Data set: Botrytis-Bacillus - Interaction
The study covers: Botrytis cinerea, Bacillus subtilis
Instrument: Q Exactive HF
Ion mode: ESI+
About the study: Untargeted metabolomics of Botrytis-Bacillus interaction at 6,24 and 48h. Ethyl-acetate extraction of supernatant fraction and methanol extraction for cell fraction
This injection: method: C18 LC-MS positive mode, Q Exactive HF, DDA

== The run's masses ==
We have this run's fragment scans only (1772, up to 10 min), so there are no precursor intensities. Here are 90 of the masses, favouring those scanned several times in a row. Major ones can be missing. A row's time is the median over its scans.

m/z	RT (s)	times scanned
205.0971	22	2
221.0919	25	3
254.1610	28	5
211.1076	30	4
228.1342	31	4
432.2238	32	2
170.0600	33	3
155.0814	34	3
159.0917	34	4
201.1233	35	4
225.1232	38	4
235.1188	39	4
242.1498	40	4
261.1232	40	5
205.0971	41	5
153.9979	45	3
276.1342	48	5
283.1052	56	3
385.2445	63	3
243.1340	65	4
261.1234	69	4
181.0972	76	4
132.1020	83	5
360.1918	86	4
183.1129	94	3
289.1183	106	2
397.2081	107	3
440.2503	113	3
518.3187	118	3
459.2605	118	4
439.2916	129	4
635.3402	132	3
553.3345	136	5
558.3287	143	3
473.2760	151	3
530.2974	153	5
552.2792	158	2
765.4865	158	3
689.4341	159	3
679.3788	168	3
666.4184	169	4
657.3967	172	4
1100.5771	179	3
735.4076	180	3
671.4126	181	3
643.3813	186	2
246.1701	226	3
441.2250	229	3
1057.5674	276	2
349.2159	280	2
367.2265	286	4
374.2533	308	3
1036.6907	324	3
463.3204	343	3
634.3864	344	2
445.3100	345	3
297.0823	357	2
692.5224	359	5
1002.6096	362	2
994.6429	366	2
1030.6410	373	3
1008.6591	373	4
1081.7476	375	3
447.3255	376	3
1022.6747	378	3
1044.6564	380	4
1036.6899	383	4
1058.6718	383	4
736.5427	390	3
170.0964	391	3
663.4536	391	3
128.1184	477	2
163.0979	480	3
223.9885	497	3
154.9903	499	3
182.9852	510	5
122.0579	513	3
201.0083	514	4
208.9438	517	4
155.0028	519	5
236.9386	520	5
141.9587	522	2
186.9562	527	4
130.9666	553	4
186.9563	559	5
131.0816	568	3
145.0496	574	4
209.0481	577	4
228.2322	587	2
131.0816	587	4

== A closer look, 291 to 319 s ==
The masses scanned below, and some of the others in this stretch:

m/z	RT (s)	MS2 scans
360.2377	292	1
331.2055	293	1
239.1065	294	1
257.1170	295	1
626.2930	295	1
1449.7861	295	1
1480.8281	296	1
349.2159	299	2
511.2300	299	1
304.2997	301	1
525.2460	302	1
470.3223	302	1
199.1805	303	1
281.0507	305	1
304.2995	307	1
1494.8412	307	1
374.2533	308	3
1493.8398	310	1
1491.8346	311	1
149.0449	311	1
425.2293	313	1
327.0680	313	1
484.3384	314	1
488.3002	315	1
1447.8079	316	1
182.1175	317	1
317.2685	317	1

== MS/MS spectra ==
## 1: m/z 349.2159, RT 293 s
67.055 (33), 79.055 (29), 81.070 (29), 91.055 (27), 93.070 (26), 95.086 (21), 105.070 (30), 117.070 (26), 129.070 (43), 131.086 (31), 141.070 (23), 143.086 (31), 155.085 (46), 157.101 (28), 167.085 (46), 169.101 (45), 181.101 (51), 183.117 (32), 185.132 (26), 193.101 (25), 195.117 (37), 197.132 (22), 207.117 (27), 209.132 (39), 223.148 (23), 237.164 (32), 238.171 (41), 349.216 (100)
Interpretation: The ion is C24H29O2+.
Peak assignments:
349.216 C24H29O2+ precursor
238.171 C18H22+•
237.164 C18H21+
223.148 C17H19+
209.132 C16H17+
207.117 C16H15+
197.132 C15H17+
195.117 C15H15+
193.101 C15H13+
185.132 C14H17+
183.117 C14H15+
181.101 C14H13+
169.101 C13H13+
167.085 C13H11+
157.101 C12H13+
155.085 C12H11+
143.086 C11H11+
141.070 C11H9+
131.086 C10H11+
129.070 C10H9+
117.070 C9H9+
105.070 C8H9+
95.086 C7H11+
93.070 C7H9+
91.055 C7H7+
81.070 C6H9+
79.055 C6H7+
67.055 C5H7+

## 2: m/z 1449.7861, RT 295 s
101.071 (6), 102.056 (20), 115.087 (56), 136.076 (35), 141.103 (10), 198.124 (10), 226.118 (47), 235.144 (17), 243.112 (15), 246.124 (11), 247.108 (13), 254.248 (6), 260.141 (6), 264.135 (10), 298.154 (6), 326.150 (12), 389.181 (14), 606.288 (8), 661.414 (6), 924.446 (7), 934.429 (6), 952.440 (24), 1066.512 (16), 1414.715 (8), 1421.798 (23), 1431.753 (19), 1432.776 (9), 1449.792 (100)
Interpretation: Tentatively CCCCCCCCCCCCC(O)CC(=O)NC(CCC(=O)O)C(=O)NC(CCCN)C(=O)NC1Cc2ccc(cc2)OC(=O)C(C(C)CC)NC(=O)C(Cc2ccc(O)cc2)NC(=O)C(CCC(N)=O)NC(=O)C2CCCN2C(=O)C(C)NC(=O)C(CCC(=O)O)NC(=O)C(C(C)O)NC1=O or a related isomer (C71H108N12O20, [M+H]+). Likely class: Peptidomimetics.
Peak assignments:
1449.792 C71H109N12O20+ precursor
1431.753 C71H105N11O20+•
1421.798 C70H109N12O19+
326.150 C18H20N3O3+
264.135 C13H18N3O3+
260.141 C16H20O3+•
254.248 C16H32NO+
247.108 C13H15N2O3+
246.124 C13H16N3O2+
243.112 C12H13N5O+•
226.118 C10H16N3O3+
198.124 C9H16N3O2+
141.103 C7H13N2O+
136.076 C8H10NO+
115.087 C5H11N2O+
102.056 C4H8NO2+
101.071 C4H9N2O+

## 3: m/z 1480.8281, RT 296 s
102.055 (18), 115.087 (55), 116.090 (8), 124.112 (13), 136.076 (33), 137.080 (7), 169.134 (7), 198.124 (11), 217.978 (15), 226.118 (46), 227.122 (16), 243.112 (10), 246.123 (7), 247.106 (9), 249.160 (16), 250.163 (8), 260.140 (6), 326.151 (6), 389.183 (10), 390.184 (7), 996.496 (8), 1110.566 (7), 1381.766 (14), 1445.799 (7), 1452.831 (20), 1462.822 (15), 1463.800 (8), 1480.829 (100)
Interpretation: Tentatively CCCCCCCCCCCC(C)CC(O)C(=O)NC(CCC(=O)O)C(=O)NC(CCCN)C(=O)NC1Cc2ccc(cc2)OC(=O)C(C(C)CC)NC(=O)C(Cc2ccc(O)cc2)NC(=O)C(CCC(N)=O)NC(=O)C2CCCN2C(=O)C(C)NC(=O)C(CCC(=O)O)NC(=O)C(C(C)O)NC1=O or a related isomer (C72H110N12O20, [M+NH4]+).
Peak assignments:
1480.829 C72H114N13O20+ precursor
1462.822 C72H112N13O19+
1445.799 C72H109N12O19+
1381.766 C67H105N12O19+
326.151 C18H20N3O3+
260.140 C14H18N3O2+
249.160 C14H21N2O2+
247.106 C9H11N8O+
246.123 C13H16N3O2+
243.112 C14H15N2O2+
226.118 C10H16N3O3+
198.124 C9H16N3O2+
169.134 C9H17N2O+
136.076 C8H10NO+
124.112 C8H14N+
115.087 C5H11N2O+
102.055 C4H8NO2+

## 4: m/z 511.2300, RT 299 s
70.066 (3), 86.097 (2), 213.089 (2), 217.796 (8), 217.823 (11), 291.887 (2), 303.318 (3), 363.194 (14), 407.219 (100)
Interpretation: Likely formula C27H36O8 ([M+Na]+, ion C27H36NaO8+).
Chance of each structure for C27H36O8 [M+Na]+:
7-o-malonyl macrolactin A, CC1CCCC=CC=CC(O)CC(O)CC=CC=CC(OC(=O)CC(=O)O)CC=CC=CC(=O)O1, p=0.10
not listed, p=0.90
Peak assignments:
407.219 C24H32NaO4+
363.194 C22H28NaO3+

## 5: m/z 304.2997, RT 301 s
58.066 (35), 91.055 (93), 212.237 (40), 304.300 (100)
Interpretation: [M]+ of C21H38N: Benzododecinium, CCCCCCCCCCCC[N+](C)(C)Cc1ccccc1, or an isomer much like it. Likely class: Benzene and substituted derivatives.
Peak assignments:
304.300 C21H38N+ precursor
212.237 C14H30N+
91.055 C7H7+
58.066 C3H8N+

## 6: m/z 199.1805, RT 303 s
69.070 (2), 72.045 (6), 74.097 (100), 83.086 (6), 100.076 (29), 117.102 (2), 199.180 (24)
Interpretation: Likely formula C11H22N2O ([M+H]+, ion C11H23N2O+). Likely class: Organic carbonic acids and derivatives.
Chance of each structure for C11H22N2O [M+H]+:
3-cyclohexyl-1,1-diethylurea, CCN(CC)C(=O)NC1CCCCC1, p=0.20
not listed, p=0.80
Peak assignments:
199.180 C11H23N2O+ precursor
100.076 C5H10NO+
83.086 C6H11+
74.097 C4H12N+
72.045 C3H6NO+

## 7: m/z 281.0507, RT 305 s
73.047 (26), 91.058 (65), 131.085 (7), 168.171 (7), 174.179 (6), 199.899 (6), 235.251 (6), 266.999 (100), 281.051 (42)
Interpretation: Likely siloxane background ion.

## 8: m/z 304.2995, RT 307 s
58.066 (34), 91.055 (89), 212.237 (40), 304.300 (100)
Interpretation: [M]+ of C21H38N: Benzododecinium, CCCCCCCCCCCC[N+](C)(C)Cc1ccccc1, or an isomer much like it. Likely class: Benzene and substituted derivatives.
Peak assignments:
304.300 C21H38N+ precursor
212.237 C14H30N+
91.055 C7H7+
58.066 C3H8N+

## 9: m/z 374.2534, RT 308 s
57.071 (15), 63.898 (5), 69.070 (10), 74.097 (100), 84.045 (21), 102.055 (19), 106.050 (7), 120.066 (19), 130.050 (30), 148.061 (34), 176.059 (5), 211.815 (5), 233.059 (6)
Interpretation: Likely formula C19H35NO6 ([M+H]+, ion C19H36NO6+). Likely class: Carboxylic acids and derivatives.
Chance of each structure for C19H35NO6 [M+H]+:
3-hydroxytetradecanoyl glutamic acid, CCCCCCCCCCCC(O)CC(=O)NC(CCC(=O)O)C(=O)O (in silico), p=0.07
CCCCCCCCCCCCC(O)C(=O)NC(CCC(=O)O)C(=O)O (in silico), p=0.03
not listed, p=0.90
Peak assignments:
148.061 C5H10NO4+
130.050 C5H8NO3+
120.066 C4H10NO3+
106.050 C3H8NO3+
102.055 C4H8NO2+
84.045 C4H6NO+
74.097 C4H12N+
69.070 C5H9+
57.071 C4H9+

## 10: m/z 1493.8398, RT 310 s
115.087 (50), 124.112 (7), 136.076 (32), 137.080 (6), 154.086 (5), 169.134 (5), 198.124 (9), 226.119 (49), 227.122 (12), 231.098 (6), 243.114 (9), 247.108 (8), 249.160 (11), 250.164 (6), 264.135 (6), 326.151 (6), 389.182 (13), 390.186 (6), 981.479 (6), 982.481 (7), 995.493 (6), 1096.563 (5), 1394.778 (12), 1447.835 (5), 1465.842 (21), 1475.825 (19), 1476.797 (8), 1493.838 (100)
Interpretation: Tentatively CCCCCCCCCCCCCCCC(O)CC(=O)NC(CCC(=O)O)C(=O)NC(CCCN)C(=O)NC1Cc2ccc(cc2)OC(=O)C(C(C)CC)NC(=O)C(Cc2ccc(O)cc2)NC(=O)C(CCC(N)=O)NC(=O)C2CCCN2C(=O)C(C)NC(=O)C(CCC(=O)O)NC(=O)C(C(C)O)NC1=O or a related isomer (C74H114N12O20, [M+H]+). Likely class: Peptidomimetics. The selected precursor is its M+2 isotope peak.

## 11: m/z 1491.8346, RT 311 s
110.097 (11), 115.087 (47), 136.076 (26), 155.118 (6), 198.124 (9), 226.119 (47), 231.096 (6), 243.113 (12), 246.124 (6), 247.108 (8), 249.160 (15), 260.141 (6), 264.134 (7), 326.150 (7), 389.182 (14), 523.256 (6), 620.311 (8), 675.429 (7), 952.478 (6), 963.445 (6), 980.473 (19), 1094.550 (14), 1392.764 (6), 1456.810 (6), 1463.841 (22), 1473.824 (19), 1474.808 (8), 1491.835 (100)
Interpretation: Likely formula C74H114N12O20 ([M+H]+, ion C74H115N12O20+). Likely class: Peptidomimetics.
Chance of each structure for C74H114N12O20 [M+H]+:
SNA-60-367-8, CCCCCCCCCCCCCCC(O)CC(=O)NC(CCC(=O)O)C(=O)NC(CCCN)C(=O)NC1Cc2ccc(cc2)OC(=O)C(C(C)C)NC(=O)C(Cc2ccc(O)cc2)NC(=O)C(CCC(N)=O)NC(=O)C2CCCN2C(=O)C(C(C)C)NC(=O)C(CCC(=O)O)NC(=O)C(C(C)O)NC1=O, p=0.14
Plipastatin B 1, CCCCCCCCCCCCCC(O)CC(=O)NC(CCC(=O)O)C(=O)NC(CCCN)C(=O)NC1Cc2ccc(cc2)OC(=O)C(C(C)CC)NC(=O)C(Cc2ccc(O)cc2)NC(=O)C(CCC(N)=O)NC(=O)C2CCCN2C(=O)C(C(C)C)NC(=O)C(CCC(=O)O)NC(=O)C(C(C)O)NC1=O, p=0.04
not listed, p=0.82
Peak assignments:
1491.835 C74H115N12O20+ precursor
1474.808 C74H112N11O20+
1473.824 C74H113N12O19+
1463.841 C73H115N12O19+
1392.764 C69H106N11O19+
326.150 C18H20N3O3+
264.134 C13H18N3O3+
260.141 C16H20O3+•
249.160 C14H21N2O2+
247.108 C13H15N2O3+
246.124 C13H16N3O2+
243.113 C14H15N2O2+
226.119 C10H16N3O3+
198.124 C9H16N3O2+
155.118 C8H15N2O+
136.076 C8H10NO+
115.087 C5H11N2O+
110.097 C7H12N+

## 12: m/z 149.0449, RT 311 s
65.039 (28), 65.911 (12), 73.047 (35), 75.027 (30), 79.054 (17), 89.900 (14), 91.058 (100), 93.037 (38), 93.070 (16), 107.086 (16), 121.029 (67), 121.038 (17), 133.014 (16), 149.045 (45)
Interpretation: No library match. No confident formula. Low-mass fragments fit 79.054 C6H7+.

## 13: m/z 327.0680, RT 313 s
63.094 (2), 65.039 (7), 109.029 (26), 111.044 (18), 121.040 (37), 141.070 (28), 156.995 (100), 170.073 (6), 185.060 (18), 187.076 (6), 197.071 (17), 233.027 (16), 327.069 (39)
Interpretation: [M+H]+ of C18H14O4S; best candidate, uncertain: 4-(4-phenoxyphenyl)sulfonylphenol, O=S(=O)(c1ccc(O)cc1)c1ccc(Oc2ccccc2)cc1. Likely class: Benzene and substituted derivatives.
Chance of each structure for C18H14O4S [M+H]+:
4-(4-phenoxyphenyl)sulfonylphenol, O=S(=O)(c1ccc(O)cc1)c1ccc(Oc2ccccc2)cc1, p=0.70
4-[4-(4-hydroxyphenyl)sulfonylphenyl]phenol, O=S(=O)(c1ccc(O)cc1)c1ccc(-c2ccc(O)cc2)cc1, p=0.06
not listed, p=0.24
Peak assignments:
327.069 C18H15O4S+ precursor
233.027 C12H9O3S+
187.076 C12H11O2+
185.060 C12H9O2+
156.995 C6H5O3S+
141.070 C11H9+
111.044 C6H7O2+
109.029 C6H5O2+
65.039 C5H5+

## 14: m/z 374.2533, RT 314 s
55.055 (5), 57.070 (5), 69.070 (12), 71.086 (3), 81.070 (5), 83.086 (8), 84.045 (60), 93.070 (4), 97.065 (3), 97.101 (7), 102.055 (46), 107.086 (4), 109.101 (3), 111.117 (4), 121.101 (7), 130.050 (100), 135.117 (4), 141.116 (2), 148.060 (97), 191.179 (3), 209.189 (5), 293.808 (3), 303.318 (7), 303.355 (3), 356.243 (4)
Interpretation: Likely formula C19H35NO6 ([M+H]+, ion C19H36NO6+). Likely class: Carboxylic acids and derivatives.
Chance of each structure for C19H35NO6 [M+H]+:
3-hydroxytetradecanoyl glutamic acid, CCCCCCCCCCCC(O)CC(=O)NC(CCC(=O)O)C(=O)O (in silico), p=0.12
not listed, p=0.88
Peak assignments:
356.243 C19H34NO5+
148.060 C5H10NO4+
130.050 C5H8NO3+
121.101 C9H13+
102.055 C4H8NO2+
97.101 C7H13+
84.045 C4H6NO+
83.086 C6H11+
81.070 C6H9+
69.070 C5H9+
57.070 C4H9+
55.055 C4H7+

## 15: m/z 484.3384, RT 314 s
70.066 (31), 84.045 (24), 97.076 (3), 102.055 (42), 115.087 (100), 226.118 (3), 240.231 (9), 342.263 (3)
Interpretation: Likely formula C25H45N3O6 ([M+H]+, ion C25H46N3O6+).
Peak assignments:
115.087 C5H11N2O+
102.055 C4H8NO2+
84.045 C4H6NO+
70.066 C4H8N+

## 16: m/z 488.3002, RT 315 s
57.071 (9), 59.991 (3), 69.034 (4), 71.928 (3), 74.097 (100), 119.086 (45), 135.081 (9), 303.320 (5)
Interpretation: Best ion formula, uncertain: C28H42NO6+. A better scan would help confirm this.
Peak assignments:
135.081 C9H11O+
119.086 C9H11+
74.097 C4H12N+
57.071 C4H9+

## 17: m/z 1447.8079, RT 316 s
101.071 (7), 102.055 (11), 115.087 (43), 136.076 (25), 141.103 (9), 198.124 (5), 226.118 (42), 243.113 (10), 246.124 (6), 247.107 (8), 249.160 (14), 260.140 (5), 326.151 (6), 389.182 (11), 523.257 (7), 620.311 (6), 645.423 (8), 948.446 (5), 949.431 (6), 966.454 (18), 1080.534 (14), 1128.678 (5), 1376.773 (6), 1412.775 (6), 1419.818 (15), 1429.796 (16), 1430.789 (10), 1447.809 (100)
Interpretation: Tentatively SNA-60-367-14, CCCCCCCCCCCCCCCC(=O)NC(CCC(=O)O)C(=O)NC(CCCN)C(=O)NC1Cc2ccc(cc2)OC(=O)C(C(C)CC)NC(=O)C(Cc2ccc(O)cc2)NC(=O)C(CCC(N)=O)NC(=O)C2CCCN2C(=O)C(C)NC(=O)C(CCC(=O)O)NC(=O)C(C(C)O)NC1=O or a related isomer (C72H110N12O19, [M+H]+). Likely class: Peptidomimetics.
Chance of each structure for C72H110N12O19 [M+H]+:
SNA-60-367-14, CCCCCCCCCCCCCCCC(=O)NC(CCC(=O)O)C(=O)NC(CCCN)C(=O)NC1Cc2ccc(cc2)OC(=O)C(C(C)CC)NC(=O)C(Cc2ccc(O)cc2)NC(=O)C(CCC(N)=O)NC(=O)C2CCCN2C(=O)C(C)NC(=O)C(CCC(=O)O)NC(=O)C(C(C)O)NC1=O, p=0.33
CCC(C)C1NC(=O)C(Cc2ccc(O)cc2)NC(=O)C(CCC(N)=O)NC(=O)C2CCCN2C(=O)C(C)NC(=O)C(CCC(=O)O)NC(=O)C(C(C)O)NC(=O)C(NC(=O)C(CCCN)NC(=O)C(CCC(=O)O)NC(=O)CCCCCCCCCCCCC(C)C)Cc2ccc(cc2)OC1=O (in silico), p=0.06
not listed, p=0.61
Peak assignments:
1447.809 C72H111N12O19+ precursor
1430.789 C72H108N11O19+
1429.796 C72H109N12O18+
1419.818 C71H111N12O18+
1412.775 C72H106N11O18+
1376.773 C69H106N11O18+
326.151 C18H20N3O3+
260.140 C14H18N3O2+
249.160 C14H21N2O2+
247.107 C11H13N5O2+•
246.124 C13H16N3O2+
243.113 C14H15N2O2+
226.118 C10H16N3O3+
198.124 C9H16N3O2+
141.103 C7H13N2O+
136.076 C8H10NO+
115.087 C5H11N2O+
102.055 C4H8NO2+
101.071 C4H9N2O+

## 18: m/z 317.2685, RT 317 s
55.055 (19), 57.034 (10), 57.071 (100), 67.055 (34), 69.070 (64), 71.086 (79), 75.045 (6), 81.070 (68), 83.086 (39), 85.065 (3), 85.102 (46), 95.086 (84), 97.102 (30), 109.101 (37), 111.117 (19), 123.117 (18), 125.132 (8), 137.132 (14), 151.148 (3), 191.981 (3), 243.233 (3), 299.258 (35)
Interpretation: [M+H]+ of MG 15:0, C18H36O4.
Peak assignments:
299.258 C18H35O3+
137.132 C10H17+
125.132 C9H17+
123.117 C9H15+
111.117 C8H15+
109.101 C8H13+
97.102 C7H13+
95.086 C7H11+
85.102 C6H13+
83.086 C6H11+
81.070 C6H9+
75.045 C3H7O2+
71.086 C5H11+
69.070 C5H9+
67.055 C5H7+
57.071 C4H9+
57.034 C3H5O+
55.055 C4H7+

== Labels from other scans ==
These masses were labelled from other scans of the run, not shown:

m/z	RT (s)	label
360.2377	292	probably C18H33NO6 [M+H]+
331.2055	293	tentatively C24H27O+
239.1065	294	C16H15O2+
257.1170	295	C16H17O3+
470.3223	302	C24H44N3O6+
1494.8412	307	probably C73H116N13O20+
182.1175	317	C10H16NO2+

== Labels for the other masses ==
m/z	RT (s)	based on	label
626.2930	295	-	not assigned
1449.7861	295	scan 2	tentatively CCCCCCCCCCCCC(O)CC(=O)NC(CCC(=O)O)C(=O)NC(CCCN)C(=O)NC1Cc2ccc(cc2)OC(=O)C(C(C)CC)NC(=O)C(Cc2ccc(O)cc2)NC(=O)C(CCC(N)=O)NC(=O)C2CCCN2C(=O)C(C)NC(=O)C(CCC(=O)O)NC(=O)C(C(C)O)NC1=O or an isomer, C71H108N12O20 [M+H]+
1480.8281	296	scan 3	tentatively CCCCCCCCCCCC(C)CC(O)C(=O)NC(CCC(=O)O)C(=O)NC(CCCN)C(=O)NC1Cc2ccc(cc2)OC(=O)C(C(C)CC)NC(=O)C(Cc2ccc(O)cc2)NC(=O)C(CCC(N)=O)NC(=O)C2CCCN2C(=O)C(C)NC(=O)C(CCC(=O)O)NC(=O)C(C(C)O)NC1=O or an isomer, C72H110N12O20 [M+NH4]+
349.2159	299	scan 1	C24H29O2+
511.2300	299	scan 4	probably C27H36O8 [M+Na]+
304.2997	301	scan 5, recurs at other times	Benzododecinium or an isomer, C21H38N [M]+, usually a lab contaminant (perhaps background, or a peak's tail)
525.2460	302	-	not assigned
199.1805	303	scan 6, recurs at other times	probably C11H22N2O [M+H]+ (perhaps background, or a peak's tail)
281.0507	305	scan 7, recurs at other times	probably a siloxane background ion (perhaps background, or a peak's tail)
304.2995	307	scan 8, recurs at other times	Benzododecinium or an isomer, C21H38N [M]+, usually a lab contaminant (perhaps background, or a peak's tail)
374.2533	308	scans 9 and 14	probably C19H35NO6 [M+H]+
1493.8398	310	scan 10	perhaps an isotope peak of C74H115N12O20+
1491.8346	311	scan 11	probably C74H114N12O20 [M+H]+
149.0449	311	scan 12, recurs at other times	not assigned (perhaps background, or a peak's tail)
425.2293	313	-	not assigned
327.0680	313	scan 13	tentatively 4-(4-phenoxyphenyl)sulfonylphenol, C18H14O4S [M+H]+
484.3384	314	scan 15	probably C25H45N3O6 [M+H]+
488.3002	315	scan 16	tentatively C28H42NO6+
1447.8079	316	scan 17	tentatively SNA-60-367-14 or an isomer, C72H110N12O19 [M+H]+
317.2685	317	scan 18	MG 15:0, C18H36O4 [M+H]+